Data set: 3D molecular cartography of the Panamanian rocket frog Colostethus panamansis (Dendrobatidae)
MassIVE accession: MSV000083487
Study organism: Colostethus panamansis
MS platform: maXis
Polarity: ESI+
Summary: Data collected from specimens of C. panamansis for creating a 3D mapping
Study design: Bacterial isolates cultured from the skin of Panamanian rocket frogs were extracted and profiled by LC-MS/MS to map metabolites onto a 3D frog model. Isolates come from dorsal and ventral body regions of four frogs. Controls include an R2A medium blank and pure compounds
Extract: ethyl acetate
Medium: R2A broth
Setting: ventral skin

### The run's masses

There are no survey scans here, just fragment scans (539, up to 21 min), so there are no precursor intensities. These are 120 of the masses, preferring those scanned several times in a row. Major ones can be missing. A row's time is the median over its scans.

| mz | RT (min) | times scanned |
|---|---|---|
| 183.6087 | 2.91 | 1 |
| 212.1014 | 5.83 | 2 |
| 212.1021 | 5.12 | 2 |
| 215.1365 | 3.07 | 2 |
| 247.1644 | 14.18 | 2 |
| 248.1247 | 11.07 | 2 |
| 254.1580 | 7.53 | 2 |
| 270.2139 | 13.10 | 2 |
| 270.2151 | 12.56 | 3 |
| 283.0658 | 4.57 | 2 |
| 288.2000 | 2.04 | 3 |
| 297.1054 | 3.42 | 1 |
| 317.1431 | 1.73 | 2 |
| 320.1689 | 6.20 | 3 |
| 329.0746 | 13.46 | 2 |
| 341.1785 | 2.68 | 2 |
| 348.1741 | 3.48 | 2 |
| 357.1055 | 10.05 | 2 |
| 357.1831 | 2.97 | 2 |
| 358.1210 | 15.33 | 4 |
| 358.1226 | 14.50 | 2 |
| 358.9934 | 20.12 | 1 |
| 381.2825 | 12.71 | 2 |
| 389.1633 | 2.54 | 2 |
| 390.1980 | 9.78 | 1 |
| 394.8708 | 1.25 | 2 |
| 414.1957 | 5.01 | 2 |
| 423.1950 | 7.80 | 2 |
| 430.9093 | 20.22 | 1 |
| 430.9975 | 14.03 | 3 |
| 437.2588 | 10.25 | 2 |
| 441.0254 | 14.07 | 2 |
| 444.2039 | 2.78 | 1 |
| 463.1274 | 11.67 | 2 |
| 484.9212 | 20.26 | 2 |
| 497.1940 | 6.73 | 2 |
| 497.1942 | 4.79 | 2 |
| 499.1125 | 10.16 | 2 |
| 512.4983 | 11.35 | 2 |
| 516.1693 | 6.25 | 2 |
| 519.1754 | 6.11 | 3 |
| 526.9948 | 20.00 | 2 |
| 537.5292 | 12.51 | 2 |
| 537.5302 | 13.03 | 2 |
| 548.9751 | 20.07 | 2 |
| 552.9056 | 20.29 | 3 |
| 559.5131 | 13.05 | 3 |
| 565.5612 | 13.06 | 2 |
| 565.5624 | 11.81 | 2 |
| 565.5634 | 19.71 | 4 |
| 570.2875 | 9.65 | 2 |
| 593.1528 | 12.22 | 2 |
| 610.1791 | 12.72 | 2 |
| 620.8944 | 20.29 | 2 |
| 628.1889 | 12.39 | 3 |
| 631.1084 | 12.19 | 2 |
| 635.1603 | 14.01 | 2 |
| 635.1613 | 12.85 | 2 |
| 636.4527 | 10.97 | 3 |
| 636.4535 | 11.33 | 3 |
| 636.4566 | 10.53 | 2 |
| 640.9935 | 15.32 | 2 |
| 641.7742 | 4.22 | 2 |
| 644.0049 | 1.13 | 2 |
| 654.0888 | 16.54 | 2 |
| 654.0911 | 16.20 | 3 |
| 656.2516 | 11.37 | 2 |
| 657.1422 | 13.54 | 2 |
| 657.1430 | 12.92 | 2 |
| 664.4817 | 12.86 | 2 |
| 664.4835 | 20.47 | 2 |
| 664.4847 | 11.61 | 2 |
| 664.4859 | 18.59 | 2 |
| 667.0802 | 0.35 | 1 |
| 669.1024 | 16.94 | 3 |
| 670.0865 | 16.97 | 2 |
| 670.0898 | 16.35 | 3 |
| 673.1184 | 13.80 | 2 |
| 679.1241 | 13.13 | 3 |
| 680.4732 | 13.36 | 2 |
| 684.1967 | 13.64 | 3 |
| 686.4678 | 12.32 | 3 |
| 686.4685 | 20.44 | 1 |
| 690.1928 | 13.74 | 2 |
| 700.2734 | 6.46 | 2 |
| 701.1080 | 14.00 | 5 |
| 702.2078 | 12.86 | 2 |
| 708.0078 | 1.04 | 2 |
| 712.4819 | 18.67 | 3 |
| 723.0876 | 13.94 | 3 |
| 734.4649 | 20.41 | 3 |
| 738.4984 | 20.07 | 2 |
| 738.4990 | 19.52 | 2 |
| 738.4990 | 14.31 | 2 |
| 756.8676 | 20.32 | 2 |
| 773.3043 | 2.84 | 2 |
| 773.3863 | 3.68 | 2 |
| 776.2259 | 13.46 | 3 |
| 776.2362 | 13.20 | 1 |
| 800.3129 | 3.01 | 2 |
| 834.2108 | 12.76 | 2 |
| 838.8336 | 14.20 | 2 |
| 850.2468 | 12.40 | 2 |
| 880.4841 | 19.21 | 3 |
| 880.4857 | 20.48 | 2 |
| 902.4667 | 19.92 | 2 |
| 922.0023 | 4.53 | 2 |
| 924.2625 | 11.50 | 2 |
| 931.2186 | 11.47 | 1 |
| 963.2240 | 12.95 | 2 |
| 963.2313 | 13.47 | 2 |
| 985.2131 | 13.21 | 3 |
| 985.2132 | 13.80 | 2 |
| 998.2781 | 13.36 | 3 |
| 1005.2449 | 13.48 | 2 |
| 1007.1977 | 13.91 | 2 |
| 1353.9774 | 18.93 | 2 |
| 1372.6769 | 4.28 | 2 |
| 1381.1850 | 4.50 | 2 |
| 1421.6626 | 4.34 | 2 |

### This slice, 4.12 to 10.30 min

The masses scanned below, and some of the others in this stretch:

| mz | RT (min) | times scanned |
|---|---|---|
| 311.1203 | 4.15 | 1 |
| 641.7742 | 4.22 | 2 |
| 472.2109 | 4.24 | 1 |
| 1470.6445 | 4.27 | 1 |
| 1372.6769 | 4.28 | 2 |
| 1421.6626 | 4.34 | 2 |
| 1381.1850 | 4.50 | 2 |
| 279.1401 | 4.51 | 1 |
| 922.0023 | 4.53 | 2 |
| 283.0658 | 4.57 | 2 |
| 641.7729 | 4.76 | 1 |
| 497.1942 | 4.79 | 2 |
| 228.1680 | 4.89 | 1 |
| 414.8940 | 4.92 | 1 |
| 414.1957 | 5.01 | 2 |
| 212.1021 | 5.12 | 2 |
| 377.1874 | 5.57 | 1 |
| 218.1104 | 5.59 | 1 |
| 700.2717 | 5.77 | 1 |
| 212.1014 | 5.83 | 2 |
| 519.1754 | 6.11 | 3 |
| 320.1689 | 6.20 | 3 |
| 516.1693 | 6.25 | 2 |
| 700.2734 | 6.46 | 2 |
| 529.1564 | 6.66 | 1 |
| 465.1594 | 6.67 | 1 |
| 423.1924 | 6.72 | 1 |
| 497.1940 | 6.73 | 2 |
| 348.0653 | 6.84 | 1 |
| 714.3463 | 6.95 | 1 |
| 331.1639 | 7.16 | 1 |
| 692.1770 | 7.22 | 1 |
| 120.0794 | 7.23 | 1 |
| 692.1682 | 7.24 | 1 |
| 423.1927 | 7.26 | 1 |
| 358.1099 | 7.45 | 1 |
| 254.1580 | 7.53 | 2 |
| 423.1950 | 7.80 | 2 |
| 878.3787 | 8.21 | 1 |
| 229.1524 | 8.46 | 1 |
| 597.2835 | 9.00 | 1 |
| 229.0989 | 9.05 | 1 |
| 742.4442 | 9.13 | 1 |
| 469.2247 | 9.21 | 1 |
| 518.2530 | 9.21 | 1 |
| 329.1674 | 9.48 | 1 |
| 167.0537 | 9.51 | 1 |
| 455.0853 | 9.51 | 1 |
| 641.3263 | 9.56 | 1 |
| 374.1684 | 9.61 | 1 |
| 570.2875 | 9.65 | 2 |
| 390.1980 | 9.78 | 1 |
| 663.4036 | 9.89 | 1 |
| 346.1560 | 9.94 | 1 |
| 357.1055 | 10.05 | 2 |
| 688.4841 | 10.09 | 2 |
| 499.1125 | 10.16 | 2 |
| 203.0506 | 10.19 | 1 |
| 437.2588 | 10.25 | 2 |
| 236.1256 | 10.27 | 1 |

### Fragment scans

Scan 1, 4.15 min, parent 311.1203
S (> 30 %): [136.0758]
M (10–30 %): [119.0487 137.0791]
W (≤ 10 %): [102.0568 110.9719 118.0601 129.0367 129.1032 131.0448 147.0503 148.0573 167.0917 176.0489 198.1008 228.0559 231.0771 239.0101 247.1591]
Ion formula probably C14H19N2O6+. A better scan would help confirm this. Estimated probability 0.70.
Candidates for C14H18N2O6 [M+H]+, with the chance of each:
tyrosylglutamic acid, NC(Cc1ccc(O)cc1)C(=O)NC(CCC(=O)O)C(=O)O 0.42
not listed 0.58
Assigned peaks:
102.0568 = C4H8NO2+
119.0487 = C8H7O+
129.1032 = C6H13N2O+
136.0758 = C8H10NO+
167.0917 = C6H15O5+

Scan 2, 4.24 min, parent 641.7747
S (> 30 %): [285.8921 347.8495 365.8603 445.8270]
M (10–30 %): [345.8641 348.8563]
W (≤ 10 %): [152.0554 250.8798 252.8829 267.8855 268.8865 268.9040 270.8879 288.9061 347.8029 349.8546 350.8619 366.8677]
Likely inorganic or metal-containing ion. Estimated probability 0.80.

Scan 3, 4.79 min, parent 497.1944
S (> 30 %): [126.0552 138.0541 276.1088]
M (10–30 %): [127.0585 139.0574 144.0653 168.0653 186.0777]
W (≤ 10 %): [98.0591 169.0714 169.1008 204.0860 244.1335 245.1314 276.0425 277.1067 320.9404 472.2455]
[M+H]+ of C19H32N2O13; probably (NAG)(NAM)-None, CC(=O)NC1C(OC2C(CO)OC(O)C(NC(C)=O)C2OC(C)C(=O)O)OC(CO)C(O)C1O or a near isomer. Estimated probability 0.72. Likely class: Organooxygen compounds. A better scan would help confirm this.
Candidates for C19H32N2O13 [M+H]+, with the chance of each:
(NAG)(NAM)-None, CC(=O)NC1C(OC2C(CO)OC(O)C(NC(C)=O)C2OC(C)C(=O)O)OC(CO)C(O)C1O 0.22
beta-MurNAc-(1->4)-GlcpNAc, CC(=O)NC1C(O)OC(CO)C(OC2OC(CO)C(O)C(OC(C)C(=O)O)C2NC(C)=O)C1O 0.13
not listed 0.65
Assigned peaks:
98.0591 = C5H8NO+
126.0552 = C6H8NO2+
138.0541 = C7H8NO2+
144.0653 = C6H10NO3+
168.0653 = C8H10NO3+
169.1008 = C13H13+
186.0777 = C8H12NO4+
204.0860 = C8H14NO5+
244.1335 = C15H18NO2+
276.1088 = C11H18NO7+

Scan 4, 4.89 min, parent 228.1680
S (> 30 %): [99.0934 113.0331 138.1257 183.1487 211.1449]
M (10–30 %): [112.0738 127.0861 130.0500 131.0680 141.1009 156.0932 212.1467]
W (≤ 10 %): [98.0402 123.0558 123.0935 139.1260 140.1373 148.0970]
By mass alone: 113.0331 C4H5N2O2+. No formula scored well. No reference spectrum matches.

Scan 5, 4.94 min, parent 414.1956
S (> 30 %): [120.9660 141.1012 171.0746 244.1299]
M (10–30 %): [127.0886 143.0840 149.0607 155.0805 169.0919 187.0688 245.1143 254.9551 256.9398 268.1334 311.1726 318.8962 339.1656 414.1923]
Neutral losses: C2H5NO2 to 339.1656. No formula scored well. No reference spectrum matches.

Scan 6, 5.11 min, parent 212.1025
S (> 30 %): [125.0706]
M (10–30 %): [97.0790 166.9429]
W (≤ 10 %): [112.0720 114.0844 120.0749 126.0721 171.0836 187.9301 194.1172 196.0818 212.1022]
C9H14N3O3+; most likely C9H13N3O3 as [M+H]+. No structure assigned. A better scan would help confirm this. Estimated probability 0.78.
Assigned peaks:
120.0749 = C3H10N3O2+ loss of C6H4O
125.0706 = C6H9N2O+ loss of C3H5NO2
212.1022 = C9H14N3O3+ precursor

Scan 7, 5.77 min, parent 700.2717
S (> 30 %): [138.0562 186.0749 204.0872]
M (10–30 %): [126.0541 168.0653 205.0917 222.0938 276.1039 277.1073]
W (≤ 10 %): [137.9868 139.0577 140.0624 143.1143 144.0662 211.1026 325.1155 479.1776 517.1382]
Tentatively CC(=O)NC1C(O)OC(CO)C(OC2OC(CO)C(OC3OC(CO)C(O)C(O)C3NC(C)=O)C(OC(C)C(=O)O)C2NC(C)=O)C1O or a related isomer (C27H45N3O18, [M+H]+). Estimated probability 0.52. Likely class: Organooxygen compounds.
Candidates for C27H45N3O18 [M+H]+, with the chance of each:
CC(=O)NC1C(O)OC(CO)C(OC2OC(CO)C(OC3OC(CO)C(O)C(O)C3NC(C)=O)C(OC(C)C(=O)O)C2NC(C)=O)C1O 0.27
not listed 0.73
Assigned peaks:
126.0541 = C6H8NO2+
138.0562 = C7H8NO2+
144.0662 = C6H10NO3+
168.0653 = C8H10NO3+
186.0749 = C8H12NO4+
204.0872 = C8H14NO5+
222.0938 = C15H12NO+
277.1073 = C15H17O5+
517.1382 = C18H29O17+

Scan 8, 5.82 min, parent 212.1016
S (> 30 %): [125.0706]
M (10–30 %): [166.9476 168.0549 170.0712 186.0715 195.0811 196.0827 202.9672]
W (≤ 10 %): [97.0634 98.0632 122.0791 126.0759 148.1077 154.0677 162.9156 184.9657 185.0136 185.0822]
C9H14N3O3+; most likely C9H13N3O3 as [M+H]+. No structure assigned. Estimated probability 0.80. Likely class: Carboxylic acids and derivatives. A better scan would help confirm this.
Assigned peaks:
125.0706 = C6H9N2O+ loss of C3H5NO2

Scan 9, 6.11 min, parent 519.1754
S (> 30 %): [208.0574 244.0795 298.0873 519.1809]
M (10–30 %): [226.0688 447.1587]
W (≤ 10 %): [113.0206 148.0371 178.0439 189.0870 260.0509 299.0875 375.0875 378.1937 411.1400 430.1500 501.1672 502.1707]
Neutral losses: H2O to 501.1672. Candidate ion formulas, none certain: C20H31N4O10S+, score 0.09. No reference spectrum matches.

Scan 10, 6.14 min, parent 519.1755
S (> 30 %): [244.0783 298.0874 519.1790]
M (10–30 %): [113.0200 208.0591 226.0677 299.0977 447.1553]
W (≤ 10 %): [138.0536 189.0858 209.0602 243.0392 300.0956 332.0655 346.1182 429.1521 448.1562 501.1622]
Candidate ion formulas, none certain: C26H28N2NaO8+, score 0.14. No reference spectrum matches.

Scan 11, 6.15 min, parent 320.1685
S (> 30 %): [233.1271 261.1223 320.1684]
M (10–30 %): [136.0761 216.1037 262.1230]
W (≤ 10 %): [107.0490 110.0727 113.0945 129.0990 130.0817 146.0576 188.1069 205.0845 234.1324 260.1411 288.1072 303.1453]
Tentatively N=C(N)NCCCC1NC(=O)C(Cc2ccc(O)cc2)NC1=O or a related isomer (C15H21N5O3, [M+H]+). A better scan would help confirm this. Estimated probability 0.56.
Assigned peaks:
107.0490 = C7H7O+
136.0761 = C8H10NO+
146.0576 = C4H8N3O3+
188.1069 = C12H14NO+
216.1037 = C13H14NO2+
233.1271 = C13H17N2O2+ loss of C2H5N3O
260.1411 = C14H18N3O2+ loss of CH4N2O
261.1223 = C14H17N2O3+ loss of CH5N3
303.1453 = C15H19N4O3+ loss of NH3
320.1684 = C15H22N5O3+ precursor

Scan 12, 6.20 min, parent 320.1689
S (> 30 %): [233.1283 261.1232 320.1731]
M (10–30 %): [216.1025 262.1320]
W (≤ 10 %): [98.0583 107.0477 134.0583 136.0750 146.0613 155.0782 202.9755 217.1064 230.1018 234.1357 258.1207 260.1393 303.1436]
Tentatively N=C(N)NCCCC1NC(=O)C(Cc2ccc(O)cc2)NC1=O or a related isomer (C15H21N5O3, [M+H]+). Estimated probability 0.65.
Assigned peaks:
136.0750 = C8H10NO+
216.1025 = C13H14NO2+
233.1283 = C13H17N2O2+ loss of C2H5N3O
234.1357 = C11H16N5O+ loss of C4H6O2
261.1232 = C14H17N2O3+ loss of CH5N3
262.1320 = C12H16N5O2+ loss of C3H6O
303.1436 = C15H19N4O3+ loss of NH3
320.1731 = C15H22N5O3+ precursor

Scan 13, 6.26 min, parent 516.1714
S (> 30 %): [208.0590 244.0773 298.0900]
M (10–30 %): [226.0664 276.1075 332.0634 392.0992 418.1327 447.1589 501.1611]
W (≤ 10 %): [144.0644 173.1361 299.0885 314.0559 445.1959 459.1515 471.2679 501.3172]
No formula scored well. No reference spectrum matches.

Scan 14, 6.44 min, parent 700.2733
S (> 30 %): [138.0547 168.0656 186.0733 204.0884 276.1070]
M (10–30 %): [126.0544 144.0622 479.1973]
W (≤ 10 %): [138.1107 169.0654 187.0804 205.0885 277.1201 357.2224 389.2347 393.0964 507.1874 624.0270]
Tentatively CC(=O)NC1C(O)OC(CO)C(OC2OC(CO)C(OC3OC(CO)C(O)C(O)C3NC(C)=O)C(OC(C)C(=O)O)C2NC(C)=O)C1O or a related isomer (C27H45N3O18, [M+H]+). Estimated probability 0.51. Likely class: Organooxygen compounds.
Candidates for C27H45N3O18 [M+H]+, with the chance of each:
CC(=O)NC1C(O)OC(CO)C(OC2OC(CO)C(OC3OC(CO)C(O)C(O)C3NC(C)=O)C(OC(C)C(=O)O)C2NC(C)=O)C1O 0.41
not listed 0.59
Assigned peaks:
126.0544 = C6H8NO2+
138.0547 = C7H8NO2+
168.0656 = C8H10NO3+
169.0654 = C12H9O+
186.0733 = C3H12N3O6+
204.0884 = C8H14NO5+
389.2347 = C23H33O5+
393.0964 = C10H21N2O14+
479.1973 = C17H35O15+

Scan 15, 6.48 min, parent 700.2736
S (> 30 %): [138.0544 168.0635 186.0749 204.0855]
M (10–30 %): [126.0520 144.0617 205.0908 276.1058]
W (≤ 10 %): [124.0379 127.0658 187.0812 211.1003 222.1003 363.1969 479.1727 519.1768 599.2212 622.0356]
Tentatively CC(=O)NC1C(O)OC(CO)C(OC2OC(CO)C(OC3OC(CO)C(O)C(O)C3NC(C)=O)C(OC(C)C(=O)O)C2NC(C)=O)C1O or a related isomer (C27H45N3O18, [M+H]+). Estimated probability 0.52. Likely class: Organooxygen compounds.
Candidates for C27H45N3O18 [M+H]+, with the chance of each:
CC(=O)NC1C(O)OC(CO)C(OC2OC(CO)C(OC3OC(CO)C(O)C(O)C3NC(C)=O)C(OC(C)C(=O)O)C2NC(C)=O)C1O 0.41
not listed 0.59
Assigned peaks:
124.0379 = C6H6NO2+
138.0544 = C7H8NO2+
186.0749 = C8H12NO4+
204.0855 = C8H14NO5+
363.1969 = C24H27O3+
599.2212 = C24H39O17+

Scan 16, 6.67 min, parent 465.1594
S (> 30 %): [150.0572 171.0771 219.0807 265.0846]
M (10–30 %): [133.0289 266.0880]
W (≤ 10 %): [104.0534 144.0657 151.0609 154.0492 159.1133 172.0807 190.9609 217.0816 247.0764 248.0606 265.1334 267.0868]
Candidate ion formulas, none certain: C24H25N4O4S+, score 0.10. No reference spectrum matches.

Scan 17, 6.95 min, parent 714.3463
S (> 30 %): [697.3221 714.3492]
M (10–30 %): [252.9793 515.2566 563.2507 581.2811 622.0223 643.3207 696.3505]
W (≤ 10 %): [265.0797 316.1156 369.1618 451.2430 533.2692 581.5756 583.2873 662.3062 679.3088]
Neutral losses: NH3 to 697.3221, H2O + NH3 to 679.3088. Candidate ion formulas, none certain: C33H52N3O14+, score 0.16. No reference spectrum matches.

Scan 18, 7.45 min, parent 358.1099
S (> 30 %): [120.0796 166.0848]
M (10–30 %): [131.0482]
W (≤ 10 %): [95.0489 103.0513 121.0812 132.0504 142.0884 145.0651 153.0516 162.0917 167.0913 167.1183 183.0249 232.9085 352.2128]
C15H20NO9+; most likely C15H19NO9 as [M+H]+. No structure assigned. Estimated probability 0.88. Likely class: Carboxylic acids and derivatives.
Candidates for C15H19NO9 [M+H]+, with the chance of each:
O=C(O)C(Cc1ccccc1)NC(=O)C(O)C(O)C(O)C(O)C(=O)O (in silico) 0.17
not listed 0.83
Assigned peaks:
120.0796 = C8H10N+
131.0482 = C9H7O+
166.0848 = C9H12NO2+

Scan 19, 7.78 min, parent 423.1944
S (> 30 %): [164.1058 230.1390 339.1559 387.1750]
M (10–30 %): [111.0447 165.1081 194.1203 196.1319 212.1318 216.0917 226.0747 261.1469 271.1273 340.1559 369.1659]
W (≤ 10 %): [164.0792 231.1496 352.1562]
Neutral losses: 2 H2O to 387.1750, 3 H2O to 369.1659. Candidate ion formulas, none certain: C21H31N2O5S+, score 0.28; C24H27N2O5+, score 0.27. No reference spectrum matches.

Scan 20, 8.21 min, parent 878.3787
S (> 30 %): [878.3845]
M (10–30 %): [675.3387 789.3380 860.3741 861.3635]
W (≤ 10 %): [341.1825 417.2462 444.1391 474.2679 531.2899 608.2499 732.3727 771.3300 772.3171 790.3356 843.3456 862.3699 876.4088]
Neutral losses: H2O to 860.3741, H2O + NH3 to 843.3456. No formula scored well. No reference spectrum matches.

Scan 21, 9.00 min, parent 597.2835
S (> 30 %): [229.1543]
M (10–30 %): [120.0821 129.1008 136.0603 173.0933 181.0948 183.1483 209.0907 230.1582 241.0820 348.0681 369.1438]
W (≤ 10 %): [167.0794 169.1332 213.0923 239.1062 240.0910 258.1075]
C26H41N6O10+; most likely C26H40N6O10 as [M+H]+. No structure assigned. A better scan would help confirm this. Estimated probability 0.73.
Assigned peaks:
120.0821 = C8H10N+
169.1332 = C9H17N2O+
173.0933 = C7H13N2O3+
183.1483 = C10H19N2O+
229.1543 = C11H21N2O3+
369.1438 = C15H21N4O7+

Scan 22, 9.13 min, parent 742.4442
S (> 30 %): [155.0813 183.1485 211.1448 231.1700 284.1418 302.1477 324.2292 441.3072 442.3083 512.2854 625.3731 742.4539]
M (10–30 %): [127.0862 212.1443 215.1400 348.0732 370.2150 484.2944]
Tentatively CCC(C)C(NC(=O)C1CCCN1C(=O)C(Cc1ccccc1)NC(=O)C1CCCN1C(=O)CN)C(=O)NC(CC(C)C)C(=O)NC(C(=O)O)C(C)C or a related isomer (C38H59N7O8, [M+H]+). Estimated probability 0.51.
Assigned peaks:
127.0862 = C6H11N2O+
155.0813 = C7H11N2O2+
183.1485 = C10H19N2O+
211.1448 = C11H19N2O2+
215.1400 = C10H19N2O3+
231.1700 = C11H23N2O3+
742.4539 = C38H60N7O8+ precursor

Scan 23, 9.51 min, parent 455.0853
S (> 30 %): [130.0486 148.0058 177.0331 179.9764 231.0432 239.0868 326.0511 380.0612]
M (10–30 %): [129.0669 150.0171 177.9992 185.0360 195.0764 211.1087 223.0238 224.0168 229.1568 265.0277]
Candidate ion formulas, none certain: C17H19N4O9S+, score 0.10. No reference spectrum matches.

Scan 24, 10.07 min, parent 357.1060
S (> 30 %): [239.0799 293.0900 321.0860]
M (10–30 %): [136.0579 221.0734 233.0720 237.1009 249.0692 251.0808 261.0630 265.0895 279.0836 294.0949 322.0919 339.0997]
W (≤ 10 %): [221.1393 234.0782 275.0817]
Ion formula probably C16H16F3N2O4+. Estimated probability 0.68.
Assigned peaks:
136.0579 = C5H8F2NO+
261.0630 = C14H8F3N2+
265.0895 = C14H14FO4+ loss of C2H2F2N2
293.0900 = C15H12F3N2O+ loss of CH2O2 + H2O
321.0860 = C16H12F3N2O2+ loss of 2 H2O

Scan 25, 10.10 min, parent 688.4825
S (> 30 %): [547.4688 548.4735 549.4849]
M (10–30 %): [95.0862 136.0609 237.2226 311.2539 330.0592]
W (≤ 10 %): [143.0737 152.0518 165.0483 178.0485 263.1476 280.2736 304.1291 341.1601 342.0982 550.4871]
By mass alone: 95.0862 C7H11+. Candidate ion formulas, none certain: C37H72NO6P2+, score 0.14. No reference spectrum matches.

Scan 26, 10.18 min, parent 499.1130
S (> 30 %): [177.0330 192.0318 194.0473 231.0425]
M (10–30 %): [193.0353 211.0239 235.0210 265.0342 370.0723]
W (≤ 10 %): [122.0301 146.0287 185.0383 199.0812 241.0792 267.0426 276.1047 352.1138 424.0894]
Neutral losses: C5H7NO3 to 370.0723. No formula scored well. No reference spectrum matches.

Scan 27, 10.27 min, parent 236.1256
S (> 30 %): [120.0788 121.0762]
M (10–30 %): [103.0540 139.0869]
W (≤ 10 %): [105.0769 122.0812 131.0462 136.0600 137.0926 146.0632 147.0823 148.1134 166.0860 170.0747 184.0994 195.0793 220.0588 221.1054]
Composition C13H18NO3+; not identified further. Estimated probability 0.94. Likely class: Carboxylic acids and derivatives. A better scan would help confirm this.
Assigned peaks:
103.0540 = C8H7+
147.0823 = C10H11O+ loss of C3H7NO2
148.1134 = C10H14N+ loss of C3H4O3
166.0860 = C9H12NO2+ loss of C4H6O

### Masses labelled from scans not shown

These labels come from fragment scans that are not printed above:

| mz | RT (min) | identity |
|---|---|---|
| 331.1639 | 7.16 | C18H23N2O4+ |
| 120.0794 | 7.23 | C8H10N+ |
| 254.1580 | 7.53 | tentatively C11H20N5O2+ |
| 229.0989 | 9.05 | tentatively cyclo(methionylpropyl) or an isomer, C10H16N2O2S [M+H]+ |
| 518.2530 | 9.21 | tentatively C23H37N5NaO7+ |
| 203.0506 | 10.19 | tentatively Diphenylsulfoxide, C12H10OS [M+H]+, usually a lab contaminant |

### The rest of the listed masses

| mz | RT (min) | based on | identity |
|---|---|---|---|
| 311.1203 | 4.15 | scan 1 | tentatively C14H19N2O6+ |
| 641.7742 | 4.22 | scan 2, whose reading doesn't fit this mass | unknown |
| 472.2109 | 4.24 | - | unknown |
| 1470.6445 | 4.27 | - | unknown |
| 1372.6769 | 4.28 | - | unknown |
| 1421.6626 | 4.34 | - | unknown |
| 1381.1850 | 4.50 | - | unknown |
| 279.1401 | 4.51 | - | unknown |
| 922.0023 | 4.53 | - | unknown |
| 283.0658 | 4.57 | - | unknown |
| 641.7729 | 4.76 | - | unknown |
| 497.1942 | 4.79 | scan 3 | likely (NAG)(NAM)-None or an isomer, C19H32N2O13 [M+H]+ |
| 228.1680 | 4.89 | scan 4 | unknown |
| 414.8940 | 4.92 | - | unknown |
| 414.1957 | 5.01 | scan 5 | unknown |
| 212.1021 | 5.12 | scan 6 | probably C9H13N3O3 [M+H]+ |
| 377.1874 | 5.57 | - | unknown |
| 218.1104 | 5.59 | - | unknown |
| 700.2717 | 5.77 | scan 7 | tentatively CC(=O)NC1C(O)OC(CO)C(OC2OC(CO)C(OC3OC(CO)C(O)C(O)C3NC(C)=O)C(OC(C)C(=O)O)C2NC(C)=O)C1O or an isomer, C27H45N3O18 [M+H]+ |
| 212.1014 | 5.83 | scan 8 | probably C9H13N3O3 [M+H]+ |
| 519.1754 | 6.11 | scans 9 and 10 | unknown |
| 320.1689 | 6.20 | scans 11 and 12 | tentatively N=C(N)NCCCC1NC(=O)C(Cc2ccc(O)cc2)NC1=O or an isomer, C15H21N5O3 [M+H]+ |
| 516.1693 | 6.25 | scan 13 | unknown |
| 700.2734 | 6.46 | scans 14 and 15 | tentatively CC(=O)NC1C(O)OC(CO)C(OC2OC(CO)C(OC3OC(CO)C(O)C(O)C3NC(C)=O)C(OC(C)C(=O)O)C2NC(C)=O)C1O or an isomer, C27H45N3O18 [M+H]+ |
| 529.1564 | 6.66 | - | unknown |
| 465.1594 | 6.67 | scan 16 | unknown |
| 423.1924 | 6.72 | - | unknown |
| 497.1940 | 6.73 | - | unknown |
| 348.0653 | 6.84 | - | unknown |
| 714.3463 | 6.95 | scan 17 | unknown |
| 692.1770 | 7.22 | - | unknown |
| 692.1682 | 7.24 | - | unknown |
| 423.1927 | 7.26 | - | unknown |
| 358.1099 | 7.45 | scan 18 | probably C15H19NO9 [M+H]+ |
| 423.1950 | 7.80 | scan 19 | unknown |
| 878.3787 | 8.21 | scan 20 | unknown |
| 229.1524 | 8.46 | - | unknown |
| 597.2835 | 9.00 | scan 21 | probably C26H40N6O10 [M+H]+ |
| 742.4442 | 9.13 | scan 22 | tentatively CCC(C)C(NC(=O)C1CCCN1C(=O)C(Cc1ccccc1)NC(=O)C1CCCN1C(=O)CN)C(=O)NC(CC(C)C)C(=O)NC(C(=O)O)C(C)C or an isomer, C38H59N7O8 [M+H]+ |
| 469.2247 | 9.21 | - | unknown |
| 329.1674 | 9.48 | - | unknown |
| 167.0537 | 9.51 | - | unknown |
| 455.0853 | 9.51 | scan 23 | unknown |
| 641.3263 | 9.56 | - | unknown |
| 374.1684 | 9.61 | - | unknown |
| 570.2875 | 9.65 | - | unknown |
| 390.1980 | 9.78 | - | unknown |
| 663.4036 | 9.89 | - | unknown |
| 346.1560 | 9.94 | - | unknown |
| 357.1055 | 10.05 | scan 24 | tentatively C16H16F3N2O4+ |
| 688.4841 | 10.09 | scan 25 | unknown |
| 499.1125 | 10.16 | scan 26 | unknown |
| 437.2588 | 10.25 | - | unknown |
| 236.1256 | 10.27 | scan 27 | probably C13H18NO3+ |